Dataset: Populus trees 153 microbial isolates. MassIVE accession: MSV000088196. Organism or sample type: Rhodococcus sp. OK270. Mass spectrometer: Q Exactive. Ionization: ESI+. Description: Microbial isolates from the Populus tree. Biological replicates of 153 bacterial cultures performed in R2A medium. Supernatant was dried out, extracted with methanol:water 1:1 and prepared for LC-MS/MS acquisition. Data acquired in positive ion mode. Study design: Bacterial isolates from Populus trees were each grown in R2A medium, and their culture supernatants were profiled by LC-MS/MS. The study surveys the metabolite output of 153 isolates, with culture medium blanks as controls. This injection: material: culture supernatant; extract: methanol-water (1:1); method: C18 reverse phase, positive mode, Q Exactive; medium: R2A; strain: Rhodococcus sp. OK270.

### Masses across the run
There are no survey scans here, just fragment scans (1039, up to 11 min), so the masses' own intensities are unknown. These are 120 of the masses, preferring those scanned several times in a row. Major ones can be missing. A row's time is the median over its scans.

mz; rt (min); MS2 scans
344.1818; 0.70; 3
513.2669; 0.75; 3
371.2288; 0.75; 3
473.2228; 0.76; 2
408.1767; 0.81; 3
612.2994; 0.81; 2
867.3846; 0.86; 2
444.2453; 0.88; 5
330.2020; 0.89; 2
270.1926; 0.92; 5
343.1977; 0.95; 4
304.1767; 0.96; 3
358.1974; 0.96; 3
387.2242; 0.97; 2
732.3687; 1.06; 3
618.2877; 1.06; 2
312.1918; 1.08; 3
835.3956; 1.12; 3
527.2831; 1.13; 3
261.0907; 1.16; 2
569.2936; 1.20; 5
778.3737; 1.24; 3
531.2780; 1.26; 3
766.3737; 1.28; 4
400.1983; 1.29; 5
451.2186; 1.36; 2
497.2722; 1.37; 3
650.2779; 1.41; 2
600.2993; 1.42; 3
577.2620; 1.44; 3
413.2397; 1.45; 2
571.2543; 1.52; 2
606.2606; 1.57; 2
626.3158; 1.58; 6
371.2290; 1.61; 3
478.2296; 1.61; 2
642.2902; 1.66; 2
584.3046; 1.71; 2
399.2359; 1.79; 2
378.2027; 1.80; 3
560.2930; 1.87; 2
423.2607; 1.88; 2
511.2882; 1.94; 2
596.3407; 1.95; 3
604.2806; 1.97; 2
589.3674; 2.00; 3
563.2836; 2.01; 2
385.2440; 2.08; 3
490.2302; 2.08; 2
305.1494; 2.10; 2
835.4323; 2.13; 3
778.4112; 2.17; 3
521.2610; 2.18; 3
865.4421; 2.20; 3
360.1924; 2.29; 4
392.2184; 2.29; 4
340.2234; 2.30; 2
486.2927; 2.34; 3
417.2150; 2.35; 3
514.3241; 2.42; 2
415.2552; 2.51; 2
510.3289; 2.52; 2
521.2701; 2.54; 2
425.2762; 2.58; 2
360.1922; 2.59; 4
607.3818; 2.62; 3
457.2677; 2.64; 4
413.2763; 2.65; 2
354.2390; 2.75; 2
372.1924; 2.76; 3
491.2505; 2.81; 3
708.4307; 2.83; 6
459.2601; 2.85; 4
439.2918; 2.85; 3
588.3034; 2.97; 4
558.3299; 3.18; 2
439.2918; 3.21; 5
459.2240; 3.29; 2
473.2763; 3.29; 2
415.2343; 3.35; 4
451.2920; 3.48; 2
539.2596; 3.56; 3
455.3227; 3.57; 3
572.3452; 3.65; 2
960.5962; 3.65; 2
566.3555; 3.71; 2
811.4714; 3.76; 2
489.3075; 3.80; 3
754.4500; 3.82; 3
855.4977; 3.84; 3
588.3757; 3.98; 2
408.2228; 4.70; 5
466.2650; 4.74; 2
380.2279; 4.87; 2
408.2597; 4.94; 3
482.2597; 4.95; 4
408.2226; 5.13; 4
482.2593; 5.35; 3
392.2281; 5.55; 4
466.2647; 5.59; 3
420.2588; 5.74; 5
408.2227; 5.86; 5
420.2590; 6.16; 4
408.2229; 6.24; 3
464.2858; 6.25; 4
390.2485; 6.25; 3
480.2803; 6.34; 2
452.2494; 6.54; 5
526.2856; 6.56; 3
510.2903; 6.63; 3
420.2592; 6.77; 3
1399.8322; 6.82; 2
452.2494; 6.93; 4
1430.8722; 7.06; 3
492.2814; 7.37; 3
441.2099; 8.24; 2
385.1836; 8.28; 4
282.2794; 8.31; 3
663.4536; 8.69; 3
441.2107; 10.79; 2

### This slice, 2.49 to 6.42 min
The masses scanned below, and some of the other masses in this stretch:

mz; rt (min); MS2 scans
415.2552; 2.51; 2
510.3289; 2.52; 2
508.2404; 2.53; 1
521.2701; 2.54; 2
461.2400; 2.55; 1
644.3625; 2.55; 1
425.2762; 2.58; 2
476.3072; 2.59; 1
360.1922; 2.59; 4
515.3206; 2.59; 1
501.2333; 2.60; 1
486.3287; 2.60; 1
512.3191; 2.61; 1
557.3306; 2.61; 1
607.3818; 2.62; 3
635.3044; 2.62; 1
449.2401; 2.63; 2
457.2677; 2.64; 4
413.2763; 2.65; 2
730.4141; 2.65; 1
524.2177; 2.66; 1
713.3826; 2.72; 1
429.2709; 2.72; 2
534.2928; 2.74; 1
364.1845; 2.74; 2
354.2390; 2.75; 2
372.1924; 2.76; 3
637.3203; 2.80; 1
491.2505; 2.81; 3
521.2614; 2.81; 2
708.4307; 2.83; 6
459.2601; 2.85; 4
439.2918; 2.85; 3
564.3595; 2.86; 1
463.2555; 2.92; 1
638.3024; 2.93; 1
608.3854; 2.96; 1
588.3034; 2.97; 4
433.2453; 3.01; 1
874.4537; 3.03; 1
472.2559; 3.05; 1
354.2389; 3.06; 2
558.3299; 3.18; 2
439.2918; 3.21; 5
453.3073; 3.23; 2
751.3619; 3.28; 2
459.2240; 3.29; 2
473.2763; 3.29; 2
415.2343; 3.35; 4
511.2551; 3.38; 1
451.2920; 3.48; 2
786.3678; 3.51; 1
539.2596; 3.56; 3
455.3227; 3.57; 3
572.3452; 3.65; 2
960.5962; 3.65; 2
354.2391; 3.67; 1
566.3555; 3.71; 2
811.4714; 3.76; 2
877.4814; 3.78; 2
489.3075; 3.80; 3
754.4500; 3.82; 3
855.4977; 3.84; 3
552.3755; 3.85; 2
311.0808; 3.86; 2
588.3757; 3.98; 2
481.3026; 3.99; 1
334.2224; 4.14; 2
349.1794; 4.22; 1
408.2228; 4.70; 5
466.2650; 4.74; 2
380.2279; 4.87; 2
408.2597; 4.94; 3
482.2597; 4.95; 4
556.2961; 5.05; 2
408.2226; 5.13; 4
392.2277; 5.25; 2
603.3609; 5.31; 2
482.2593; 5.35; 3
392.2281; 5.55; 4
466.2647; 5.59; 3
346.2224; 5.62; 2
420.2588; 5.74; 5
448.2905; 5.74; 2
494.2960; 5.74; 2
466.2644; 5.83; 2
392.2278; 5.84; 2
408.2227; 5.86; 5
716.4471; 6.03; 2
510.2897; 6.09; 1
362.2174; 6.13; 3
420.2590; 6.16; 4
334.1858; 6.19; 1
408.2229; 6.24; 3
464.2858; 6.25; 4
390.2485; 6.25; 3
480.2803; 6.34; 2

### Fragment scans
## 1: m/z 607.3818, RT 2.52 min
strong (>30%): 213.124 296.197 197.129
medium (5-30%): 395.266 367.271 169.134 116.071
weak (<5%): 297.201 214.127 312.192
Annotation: Tentatively CC(C)C(NC(=O)C1CCCN1)C(=O)NC(C(=O)NC(C(=O)N1CCCC1C(=O)N1CCCC1C(=O)O)C(C)C)C(C)C or a related isomer (C30H50N6O7, [M+H]+). Class: Polypeptides.
Peaks:
- 395.266: C20H35N4O4+
- 312.192: C15H26N3O4+
- 296.197: C15H26N3O3+
- 213.124: C10H17N2O3+
- 197.129: C10H17N2O2+
- 169.134: C9H17N2O+
- 116.071: C5H10NO2+

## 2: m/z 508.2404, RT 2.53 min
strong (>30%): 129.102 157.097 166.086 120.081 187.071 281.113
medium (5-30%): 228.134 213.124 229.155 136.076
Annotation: C23H34N5O8+; most likely C23H33N5O8 as [M+H]+. No structure assigned. Class: Carboxylic acids and derivatives.
Peaks:
- 281.113: C13H17N2O5+
- 229.155: C11H21N2O3+
- 228.134: C10H18N3O3+
- 213.124: C10H17N2O3+
- 187.071: C7H11N2O4+
- 166.086: C9H12NO2+
- 157.097: C7H13N2O2+
- 136.076: C8H10NO+
- 120.081: C8H10N+

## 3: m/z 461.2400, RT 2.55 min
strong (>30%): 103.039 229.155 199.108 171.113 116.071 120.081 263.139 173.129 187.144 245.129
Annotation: Ion formula probably C23H33N4O6+. Another ion of the same compound would help confirm this.
Peaks:
- 263.139: C14H19N2O3+
- 245.129: C14H17N2O2+
- 229.155: C11H21N2O3+
- 199.108: C9H15N2O3+
- 187.144: C9H19N2O2+
- 173.129: C8H17N2O2+
- 171.113: C8H15N2O2+
- 120.081: C8H10N+
- 116.071: C5H10NO2+
- 103.039: C4H7O3+

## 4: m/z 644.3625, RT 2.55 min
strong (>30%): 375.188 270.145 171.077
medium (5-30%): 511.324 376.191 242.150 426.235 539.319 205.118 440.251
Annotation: C28H50N7O10+; most likely C28H49N7O10 as [M+H]+. No structure assigned.
Peaks:
- 539.319: C25H43N6O7+
- 375.188: C15H27N4O7+
- 270.145: C12H20N3O4+
- 242.150: C11H20N3O3+
- 205.118: C8H17N2O4+
- 171.077: C7H11N2O3+

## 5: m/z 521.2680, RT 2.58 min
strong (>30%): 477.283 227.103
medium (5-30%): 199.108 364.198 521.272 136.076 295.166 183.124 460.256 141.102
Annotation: Low-mass fragments fit 141.102 C7H13N2O+, 136.076 C8H10NO+. No formula scored well. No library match.

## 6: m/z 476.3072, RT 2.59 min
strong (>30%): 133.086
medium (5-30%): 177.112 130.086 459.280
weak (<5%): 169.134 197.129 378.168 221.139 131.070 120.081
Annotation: Likely decaethylene glycol, OCCOCCOCCOCCOCCOCCOCCOCCOCCOCCO or a close isomer (C20H42O11, [M+NH4]+).
Peaks:
- 459.280: C20H43O11+
- 177.112: C8H17O4+
- 133.086: C6H13O3+
Ranked candidates for C20H42O11 [M+NH4]+:
- decaethylene glycol, OCCOCCOCCOCCOCCOCCOCCOCCOCCOCCO: 37%
- something else: 63%

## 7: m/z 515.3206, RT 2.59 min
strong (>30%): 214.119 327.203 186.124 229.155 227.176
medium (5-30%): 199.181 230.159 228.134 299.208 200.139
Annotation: No formula scored well. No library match.

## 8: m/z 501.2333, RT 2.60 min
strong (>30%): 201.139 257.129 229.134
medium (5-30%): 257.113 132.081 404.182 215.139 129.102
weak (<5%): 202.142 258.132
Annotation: Ion formula probably C25H33N4O7+.
Peaks:
- 404.182: C20H26N3O6+
- 257.129: C15H17N2O2+
- 257.113: C11H17N2O5+
- 229.134: C14H17N2O+
- 215.139: C10H19N2O3+
- 201.139: C13H17N2+
- 132.081: C9H10N+

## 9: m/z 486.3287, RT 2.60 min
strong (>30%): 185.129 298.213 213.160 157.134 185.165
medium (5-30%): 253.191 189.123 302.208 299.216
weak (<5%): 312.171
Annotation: C23H44N5O6+; most likely C23H43N5O6 as [M+H]+. No structure assigned.
Peaks:
- 302.208: C14H28N3O4+
- 298.213: C15H28N3O3+
- 253.191: C14H25N2O2+
- 213.160: C11H21N2O2+
- 189.123: C8H17N2O3+
- 185.165: C10H21N2O+
- 185.129: C9H17N2O2+
- 157.134: C8H17N2O+

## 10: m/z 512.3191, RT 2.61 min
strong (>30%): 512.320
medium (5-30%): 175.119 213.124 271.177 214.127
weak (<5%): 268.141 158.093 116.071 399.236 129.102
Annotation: C23H42N7O6+; most likely C23H41N7O6 as [M+H]+. No structure assigned.
Peaks:
- 512.320: precursor
- 399.236: C17H31N6O5+
- 271.177: C12H23N4O3+
- 268.141: C11H18N5O3+
- 213.124: C10H17N2O3+
- 175.119: C6H15N4O2+
- 158.093: C6H12N3O2+
- 116.071: C5H10NO2+

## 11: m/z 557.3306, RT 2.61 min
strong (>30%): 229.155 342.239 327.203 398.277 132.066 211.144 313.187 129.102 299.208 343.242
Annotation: C25H45N6O8+; most likely C25H44N6O8 as [M+H]+. No structure assigned.
Peaks:
- 342.239: C17H32N3O4+
- 327.203: C15H27N4O4+
- 313.187: C14H25N4O4+
- 299.208: C14H27N4O3+
- 229.155: C11H21N2O3+
- 211.144: C11H19N2O2+
- 132.066: C5H10NO3+

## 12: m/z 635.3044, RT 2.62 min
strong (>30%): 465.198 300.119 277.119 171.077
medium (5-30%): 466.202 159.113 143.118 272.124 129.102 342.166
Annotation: C29H43N6O10+; most likely C29H42N6O10 as [M+H]+. No structure assigned. Class: Carboxylic acids and derivatives.
Peaks:
- 465.198: C21H29N4O8+
- 342.166: C15H24N3O6+
- 300.119: C12H18N3O6+
- 277.119: C14H17N2O4+
- 272.124: C11H18N3O5+
- 171.077: C7H11N2O3+
- 159.113: C7H15N2O2+
- 143.118: C7H15N2O+

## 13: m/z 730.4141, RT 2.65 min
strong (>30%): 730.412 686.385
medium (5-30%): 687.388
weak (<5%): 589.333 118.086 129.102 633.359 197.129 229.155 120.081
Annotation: Tentatively CC(C)C(NC(=O)C(NC(=O)C1CCCN1C(=O)C(N)C(C)O)C(C)C)C(=O)NC(C(=O)N1CCCC1C(=O)N1CCCC1C(=O)O)C(C)C or a related isomer (C34H57N7O9, [M+Na]+). Class: Polypeptides. Another ion of the same compound would help confirm this.
Peaks:
- 730.412: precursor
- 589.333: C27H46N6NaO7+
- 118.086: C5H12NO2+

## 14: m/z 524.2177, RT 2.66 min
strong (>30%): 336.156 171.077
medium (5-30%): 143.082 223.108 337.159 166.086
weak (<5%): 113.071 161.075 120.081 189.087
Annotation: C23H34N5O7S+; most likely C23H33N5O7S as [M+H]+. No structure assigned. Class: Carboxylic acids and derivatives.
Peaks:
- 336.156: C16H22N3O5+
- 223.108: C11H15N2O3+
- 171.077: C7H11N2O3+
- 166.086: C9H12NO2+
- 143.082: C6H11N2O2+
- 113.071: C5H9N2O+
Ranked candidates for C23H33N5O7S [M+H]+:
- CSCCC(NC(=O)CN)C(=O)N1CC(O)CC1C(=O)NCC(=O)NC(Cc1ccccc1)C(=O)O (in silico): 17%
- something else: 83%

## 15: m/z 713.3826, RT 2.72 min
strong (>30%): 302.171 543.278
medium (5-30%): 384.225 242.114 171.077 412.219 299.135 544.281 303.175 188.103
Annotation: The ion is C34H54N6NaO9+. Another ion of the same compound would help confirm this.
Peaks:
- 412.219: C18H30N5O6+
- 302.171: C13H24N3O5+
- 299.135: C12H19N4O5+
- 242.114: C10H16N3O4+
- 188.103: C7H14N3O3+
- 171.077: C7H11N2O3+

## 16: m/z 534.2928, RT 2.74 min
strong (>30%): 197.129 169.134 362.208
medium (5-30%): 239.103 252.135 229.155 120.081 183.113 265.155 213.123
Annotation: C26H40N5O7+; most likely C26H39N5O7 as [M+H]+. No structure assigned. Class: Polypeptides.
Peaks:
- 362.208: C19H28N3O4+
- 265.155: C14H21N2O3+
- 252.135: C12H18N3O3+
- 239.103: C11H15N2O4+
- 229.155: C11H21N2O3+
- 213.123: C10H17N2O3+
- 197.129: C10H17N2O2+
- 183.113: C9H15N2O2+
- 169.134: C9H17N2O+
- 120.081: C8H10N+

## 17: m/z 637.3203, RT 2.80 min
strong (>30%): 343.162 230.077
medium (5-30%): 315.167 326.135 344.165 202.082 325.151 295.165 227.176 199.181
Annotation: C29H45N6O10+; most likely C29H44N6O10 as [M+H]+. No structure assigned.
Peaks:
- 343.162: C14H23N4O6+
- 326.135: C14H20N3O6+
- 315.167: C13H23N4O5+
- 295.165: C15H23N2O4+
- 230.077: C8H12N3O5+
- 227.176: C12H23N2O2+
- 202.082: C7H12N3O4+
- 199.181: C11H23N2O+

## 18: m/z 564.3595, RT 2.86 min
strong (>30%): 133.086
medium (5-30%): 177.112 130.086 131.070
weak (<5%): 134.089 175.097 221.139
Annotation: Best structure, with high confidence: dodecaethylene glycol, OCCOCCOCCOCCOCCOCCOCCOCCOCCOCCOCCOCCO (C24H50O13, [M+NH4]+). Class: Organooxygen compounds.
Peaks:
- 177.112: C8H17O4+ (piece *CCOCCOCCOCCO)
- 133.086: C6H13O3+ (piece *CCOCCOCCO)
- 131.070: C6H11O3+
Ranked candidates for C24H50O13 [M+NH4]+:
- dodecaethylene glycol, OCCOCCOCCOCCOCCOCCOCCOCCOCCOCCOCCOCCO: 90%
- something else: 10%

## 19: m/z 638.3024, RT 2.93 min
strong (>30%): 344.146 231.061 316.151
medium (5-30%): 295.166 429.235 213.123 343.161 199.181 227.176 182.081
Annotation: C29H44N5O11+; most likely C29H43N5O11 as [M+H]+. No structure assigned.
Peaks:
- 344.146: C14H22N3O7+
- 316.151: C13H22N3O6+
- 295.166: C15H23N2O4+
- 231.061: C8H11N2O6+
- 227.176: C12H23N2O2+
- 213.123: C10H17N2O3+
- 199.181: C11H23N2O+
- 182.081: C9H12NO3+

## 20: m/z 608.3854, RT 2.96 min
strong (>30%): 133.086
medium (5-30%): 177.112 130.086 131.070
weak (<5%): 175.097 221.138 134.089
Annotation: The ion is C26H58NO14+. Class: Organooxygen compounds.
Peaks:
- 177.112: C8H17O4+
- 133.086: C6H13O3+
- 131.070: C6H11O3+

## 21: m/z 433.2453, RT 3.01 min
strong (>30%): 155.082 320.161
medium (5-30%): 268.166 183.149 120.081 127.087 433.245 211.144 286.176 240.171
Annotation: Ion formula probably C22H33N4O5+. Another ion of the same compound would help confirm this.
Peaks:
- 433.245: precursor
- 320.161: C16H22N3O4+
- 286.176: C13H24N3O4+
- 268.166: C13H22N3O3+
- 240.171: C12H22N3O2+
- 211.144: C11H19N2O2+
- 183.149: C10H19N2O+
- 155.082: C7H11N2O2+
- 127.087: C6H11N2O+
- 120.081: C8H10N+

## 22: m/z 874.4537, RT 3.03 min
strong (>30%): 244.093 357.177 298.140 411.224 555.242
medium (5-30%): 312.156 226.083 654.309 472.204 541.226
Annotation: No formula scored well. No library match.

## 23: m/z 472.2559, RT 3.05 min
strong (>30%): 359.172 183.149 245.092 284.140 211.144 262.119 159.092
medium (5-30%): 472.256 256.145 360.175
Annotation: C24H34N5O5+; most likely C24H33N5O5 as [M+H]+. No structure assigned. Class: Polypeptides.
Peaks:
- 472.256: precursor
- 359.172: C18H23N4O4+
- 284.140: C16H18N3O2+
- 262.119: C13H16N3O3+
- 256.145: C15H18N3O+
- 245.092: C13H13N2O3+
- 211.144: C11H19N2O2+
- 183.149: C10H19N2O+
- 159.092: C10H11N2+
Ranked candidates for C24H33N5O5 [M+H]+:
- CC(C)CC(N)C(=O)N1CCCC1C(=O)NC(Cc1c[nH]c2ccccc12)C(=O)NCC(=O)O (in silico): 5%
- CCC(C)C(N)C(=O)N1CCCC1C(=O)NC(Cc1c[nH]c2ccccc12)C(=O)NCC(=O)O (in silico): 5%
- something else: 90%

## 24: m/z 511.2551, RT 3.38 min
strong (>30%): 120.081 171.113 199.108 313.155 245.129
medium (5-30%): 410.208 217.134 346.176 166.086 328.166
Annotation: C27H35N4O6+; most likely C27H34N4O6 as [M+H]+. No structure assigned. Class: Polypeptides.
Peaks:
- 410.208: C23H28N3O4+
- 346.176: C18H24N3O4+
- 328.166: C18H22N3O3+
- 313.155: C18H21N2O3+
- 245.129: C14H17N2O2+
- 217.134: C13H17N2O+
- 199.108: C9H15N2O3+
- 171.113: C8H15N2O2+
- 166.086: C9H12NO2+
- 120.081: C8H10N+
Ranked candidates for C27H34N4O6 [M+H]+:
- CC(O)C(N)C(=O)N1CCCC1C(=O)NC(Cc1ccccc1)C(=O)NC(Cc1ccccc1)C(=O)O (in silico): 19%
- something else: 81%

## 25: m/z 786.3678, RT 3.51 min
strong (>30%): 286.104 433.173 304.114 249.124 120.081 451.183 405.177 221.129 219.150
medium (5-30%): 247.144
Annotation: Low-mass fragments fit 120.081 C8H10N+. No formula scored well. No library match.

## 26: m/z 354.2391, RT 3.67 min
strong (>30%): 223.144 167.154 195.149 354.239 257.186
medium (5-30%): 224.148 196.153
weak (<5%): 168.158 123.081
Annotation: C18H32N3O4+; most likely C18H31N3O4 as [M+H]+. No structure assigned. Class: Carboxylic acids and derivatives.
Peaks:
- 354.239: precursor
- 257.186: C13H25N2O3+
- 223.144: C12H19N2O2+
- 195.149: C11H19N2O+
- 167.154: C10H19N2+

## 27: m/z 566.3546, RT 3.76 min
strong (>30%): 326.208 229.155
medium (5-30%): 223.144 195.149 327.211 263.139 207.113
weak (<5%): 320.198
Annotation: No formula scored well. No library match.

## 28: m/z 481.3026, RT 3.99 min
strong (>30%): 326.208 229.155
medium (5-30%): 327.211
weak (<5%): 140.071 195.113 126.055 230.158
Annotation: C24H41N4O6+; most likely C24H40N4O6 as [M+H]+. No structure assigned. Class: Polypeptides.
Peaks:
- 326.208: C16H28N3O4+
- 229.155: C11H21N2O3+
- 195.113: C10H15N2O2+
- 140.071: C7H10NO2+
Ranked candidates for C24H40N4O6 [M+H]+:
- CCC(C)C(NC(=O)C1CCCN1C(=O)C1CCCN1C(=O)C(NC(C)=O)C(C)CC)C(=O)O (in silico): 12%
- CCC(C)C(NC(C)=O)C(=O)N1CCCC1C(=O)N1CCCC1C(=O)NC(CC(C)C)C(=O)O (in silico): 6%
- something else: 82%

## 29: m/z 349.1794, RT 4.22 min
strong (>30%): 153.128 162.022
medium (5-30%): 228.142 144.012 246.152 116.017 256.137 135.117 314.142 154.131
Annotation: C15H29N2O5S+; most likely C15H28N2O5S as [M+H]+. No structure assigned. Class: Carboxylic acids and derivatives.
Peaks:
- 314.142: C15H24NO4S+
- 256.137: C13H22NO2S+
- 246.152: C12H24NO2S+
- 228.142: C12H22NOS+
- 162.022: C5H8NO3S+
- 153.128: C10H17O+
- 144.012: C5H6NO2S+
- 135.117: C10H15+
- 116.017: C4H6NOS+

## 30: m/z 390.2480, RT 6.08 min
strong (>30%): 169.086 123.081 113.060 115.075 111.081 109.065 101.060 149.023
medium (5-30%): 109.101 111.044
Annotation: C19H36NO7+; most likely C19H32O7 as [M+NH4]+. No structure assigned.
Peaks:
- 169.086: C9H13O3+
- 149.023: C8H5O3+
- 123.081: C8H11O+
- 115.075: C6H11O2+
- 113.060: C6H9O2+
- 111.081: C7H11O+
- 111.044: C6H7O2+
- 109.101: C8H13+
- 109.065: C7H9O+
- 101.060: C5H9O2+

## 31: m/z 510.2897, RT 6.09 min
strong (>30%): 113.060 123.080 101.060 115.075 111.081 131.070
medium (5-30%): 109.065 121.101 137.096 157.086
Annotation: Low-mass fragments fit 157.086 C8H13O3+, 137.096 C9H13O+, 131.070 C6H11O3+, 123.080 C8H11O+, 121.101 C9H13+, 115.075 C6H11O2+, 113.060 C6H9O2+, 111.081 C7H11O+, 109.065 C7H9O+, 101.060 C5H9O2+. Ranked ion formulas (unconfirmed): C27H44NO6S+, score 0.32; C23H44NO11+, score 0.16. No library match.

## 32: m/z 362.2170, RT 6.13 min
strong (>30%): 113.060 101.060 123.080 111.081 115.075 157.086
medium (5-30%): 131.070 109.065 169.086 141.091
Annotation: C17H32NO7+; most likely C17H28O7 as [M+NH4]+. No structure assigned.
Peaks:
- 169.086: C9H13O3+
- 157.086: C8H13O3+
- 141.091: C8H13O2+
- 131.070: C6H11O3+
- 123.080: C8H11O+
- 115.075: C6H11O2+
- 113.060: C6H9O2+
- 111.081: C7H11O+
- 109.065: C7H9O+
- 101.060: C5H9O2+

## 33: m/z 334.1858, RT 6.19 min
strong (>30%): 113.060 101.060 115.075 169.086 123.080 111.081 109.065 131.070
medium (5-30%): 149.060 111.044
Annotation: C15H28NO7+; most likely C15H24O7 as [M+NH4]+. No structure assigned.
Peaks:
- 169.086: C9H13O3+
- 149.060: C9H9O2+
- 131.070: C6H11O3+
- 123.080: C8H11O+
- 115.075: C6H11O2+
- 113.060: C6H9O2+
- 111.081: C7H11O+
- 111.044: C6H7O2+
- 109.065: C7H9O+
- 101.060: C5H9O2+

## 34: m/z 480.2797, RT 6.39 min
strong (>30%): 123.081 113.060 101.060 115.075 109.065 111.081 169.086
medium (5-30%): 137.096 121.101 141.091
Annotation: Ranked ion formulas (unconfirmed): C22H42NO10+, score 0.65. If right, neutral C22H38O10, [M+NH4]+. Assuming C22H42NO10+: peaks explained: 169.086 C9H13O3+, 141.091 C8H13O2+, 137.096 C9H13O+, 123.081 C8H11O+, 121.101 C9H13+, 115.075 C6H11O2+, 113.060 C6H9O2+, 111.081 C7H11O+, 109.065 C7H9O+, 101.060 C5H9O2+. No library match.

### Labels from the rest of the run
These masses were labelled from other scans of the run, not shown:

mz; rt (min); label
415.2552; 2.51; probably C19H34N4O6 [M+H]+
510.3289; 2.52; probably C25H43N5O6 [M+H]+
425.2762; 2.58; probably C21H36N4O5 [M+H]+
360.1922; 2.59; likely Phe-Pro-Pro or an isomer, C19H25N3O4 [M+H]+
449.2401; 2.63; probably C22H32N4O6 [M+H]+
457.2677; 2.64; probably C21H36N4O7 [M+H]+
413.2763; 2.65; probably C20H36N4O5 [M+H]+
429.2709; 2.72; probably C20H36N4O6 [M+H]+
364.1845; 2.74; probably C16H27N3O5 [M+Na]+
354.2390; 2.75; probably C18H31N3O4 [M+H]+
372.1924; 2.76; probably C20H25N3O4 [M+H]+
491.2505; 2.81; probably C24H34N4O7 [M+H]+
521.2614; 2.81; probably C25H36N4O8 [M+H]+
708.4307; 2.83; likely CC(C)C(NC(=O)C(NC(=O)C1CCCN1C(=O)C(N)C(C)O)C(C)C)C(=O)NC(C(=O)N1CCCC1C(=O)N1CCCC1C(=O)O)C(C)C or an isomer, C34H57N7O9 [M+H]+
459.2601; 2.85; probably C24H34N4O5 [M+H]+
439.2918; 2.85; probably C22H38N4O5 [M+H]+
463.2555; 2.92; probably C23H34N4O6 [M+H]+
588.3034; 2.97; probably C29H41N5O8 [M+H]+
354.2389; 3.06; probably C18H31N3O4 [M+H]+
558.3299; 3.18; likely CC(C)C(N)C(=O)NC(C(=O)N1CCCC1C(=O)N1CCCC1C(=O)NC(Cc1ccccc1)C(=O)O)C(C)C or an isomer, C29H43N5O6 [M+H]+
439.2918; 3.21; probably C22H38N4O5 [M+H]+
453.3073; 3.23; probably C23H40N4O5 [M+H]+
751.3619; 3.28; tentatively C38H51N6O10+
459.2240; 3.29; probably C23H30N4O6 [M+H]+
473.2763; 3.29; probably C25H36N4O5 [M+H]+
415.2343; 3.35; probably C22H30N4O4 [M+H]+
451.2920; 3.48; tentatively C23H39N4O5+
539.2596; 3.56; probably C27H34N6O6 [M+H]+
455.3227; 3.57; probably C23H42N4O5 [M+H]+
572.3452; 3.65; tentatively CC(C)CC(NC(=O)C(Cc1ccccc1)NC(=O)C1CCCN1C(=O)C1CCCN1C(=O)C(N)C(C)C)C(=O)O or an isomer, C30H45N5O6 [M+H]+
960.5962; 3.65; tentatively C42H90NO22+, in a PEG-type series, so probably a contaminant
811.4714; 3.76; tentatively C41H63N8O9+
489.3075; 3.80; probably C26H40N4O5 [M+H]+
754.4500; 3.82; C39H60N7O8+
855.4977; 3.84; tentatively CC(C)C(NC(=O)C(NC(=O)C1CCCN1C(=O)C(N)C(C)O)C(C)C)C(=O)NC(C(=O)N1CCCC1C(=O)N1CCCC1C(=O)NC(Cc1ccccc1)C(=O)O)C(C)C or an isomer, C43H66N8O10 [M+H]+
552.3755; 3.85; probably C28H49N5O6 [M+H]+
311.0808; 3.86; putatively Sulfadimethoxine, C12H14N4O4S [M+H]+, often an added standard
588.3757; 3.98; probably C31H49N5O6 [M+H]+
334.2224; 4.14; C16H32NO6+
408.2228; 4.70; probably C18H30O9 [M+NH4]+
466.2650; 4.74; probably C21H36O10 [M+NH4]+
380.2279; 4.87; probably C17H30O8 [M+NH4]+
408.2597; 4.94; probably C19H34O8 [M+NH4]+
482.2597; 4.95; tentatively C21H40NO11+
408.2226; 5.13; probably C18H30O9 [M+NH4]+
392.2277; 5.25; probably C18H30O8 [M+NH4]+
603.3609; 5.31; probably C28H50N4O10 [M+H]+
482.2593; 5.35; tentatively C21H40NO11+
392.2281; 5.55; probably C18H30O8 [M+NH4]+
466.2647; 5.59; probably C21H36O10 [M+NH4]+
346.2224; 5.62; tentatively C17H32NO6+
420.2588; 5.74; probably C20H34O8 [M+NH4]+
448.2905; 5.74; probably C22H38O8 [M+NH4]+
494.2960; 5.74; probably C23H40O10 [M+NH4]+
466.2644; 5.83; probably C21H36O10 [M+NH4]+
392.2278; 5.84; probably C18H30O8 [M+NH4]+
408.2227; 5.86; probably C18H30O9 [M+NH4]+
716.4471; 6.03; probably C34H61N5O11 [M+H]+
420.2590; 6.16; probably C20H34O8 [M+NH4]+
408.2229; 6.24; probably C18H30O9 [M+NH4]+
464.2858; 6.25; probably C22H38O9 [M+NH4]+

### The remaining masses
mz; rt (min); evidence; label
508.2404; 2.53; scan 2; probably C23H33N5O8 [M+H]+
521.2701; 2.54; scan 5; unlabelled
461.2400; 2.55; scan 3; tentatively C23H33N4O6+
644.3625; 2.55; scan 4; probably C28H49N7O10 [M+H]+
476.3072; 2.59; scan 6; likely decaethylene glycol or an isomer, C20H42O11 [M+NH4]+, usually a lab contaminant
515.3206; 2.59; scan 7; unlabelled
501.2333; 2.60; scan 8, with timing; tentatively C25H33N4O7+, though it may just be [M+2Na-H]+ of the molecule that gives 457.2677 (C21H36N4O7)
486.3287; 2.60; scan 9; probably C23H43N5O6 [M+H]+
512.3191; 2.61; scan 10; probably C23H41N7O6 [M+H]+
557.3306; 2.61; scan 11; probably C25H44N6O8 [M+H]+
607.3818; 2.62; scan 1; tentatively CC(C)C(NC(=O)C1CCCN1)C(=O)NC(C(=O)NC(C(=O)N1CCCC1C(=O)N1CCCC1C(=O)O)C(C)C)C(C)C or an isomer, C30H50N6O7 [M+H]+
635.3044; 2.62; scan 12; probably C29H42N6O10 [M+H]+
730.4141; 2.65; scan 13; tentatively CC(C)C(NC(=O)C(NC(=O)C1CCCN1C(=O)C(N)C(C)O)C(C)C)C(=O)NC(C(=O)N1CCCC1C(=O)N1CCCC1C(=O)O)C(C)C or an isomer, C34H57N7O9 [M+Na]+
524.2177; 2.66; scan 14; probably C23H33N5O7S [M+H]+
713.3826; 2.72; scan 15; probably C34H54N6NaO9+
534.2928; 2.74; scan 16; probably C26H39N5O7 [M+H]+
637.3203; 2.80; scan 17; probably C29H44N6O10 [M+H]+
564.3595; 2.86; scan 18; dodecaethylene glycol, C24H50O13 [M+NH4]+, usually a lab contaminant
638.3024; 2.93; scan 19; probably C29H43N5O11 [M+H]+
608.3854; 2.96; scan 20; C26H58NO14+, in a PEG-type series, so probably a contaminant
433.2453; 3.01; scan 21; tentatively C22H33N4O5+
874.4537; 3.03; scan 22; unlabelled
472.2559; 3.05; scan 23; probably C24H33N5O5 [M+H]+
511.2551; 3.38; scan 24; probably C27H34N4O6 [M+H]+
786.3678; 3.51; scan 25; unlabelled
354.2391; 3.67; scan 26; probably C18H31N3O4 [M+H]+
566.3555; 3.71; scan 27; unlabelled
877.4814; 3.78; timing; probably [M+Na]+ of the molecule that gives 855.4977 (C43H66N8O10)
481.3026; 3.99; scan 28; probably C24H40N4O6 [M+H]+
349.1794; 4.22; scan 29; probably C15H28N2O5S [M+H]+
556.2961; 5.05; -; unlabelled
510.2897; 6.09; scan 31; unlabelled
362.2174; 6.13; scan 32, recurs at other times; probably C17H28O7 [M+NH4]+ (perhaps background, or a peak's tail)
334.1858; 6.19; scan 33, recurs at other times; probably C15H24O7 [M+NH4]+ (perhaps background, or a peak's tail)
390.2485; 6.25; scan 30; probably C19H32O7 [M+NH4]+
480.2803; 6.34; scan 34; unlabelled

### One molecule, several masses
- At 3.84 min, 2 masses probably come from one molecule, tentatively CC(C)C(NC(=O)C(NC(=O)C1CCCN1C(=O)C(N)C(C)O)C(C)C)C(=O)NC(C(=O)N1CCCC1C(=O)N1CCCC1C(=O)NC(Cc1ccccc1)C(=O)O)C(C)C or an isomer (C43H66N8O10): 855.4977 [M+H]+ and 877.4814 [M+Na]+.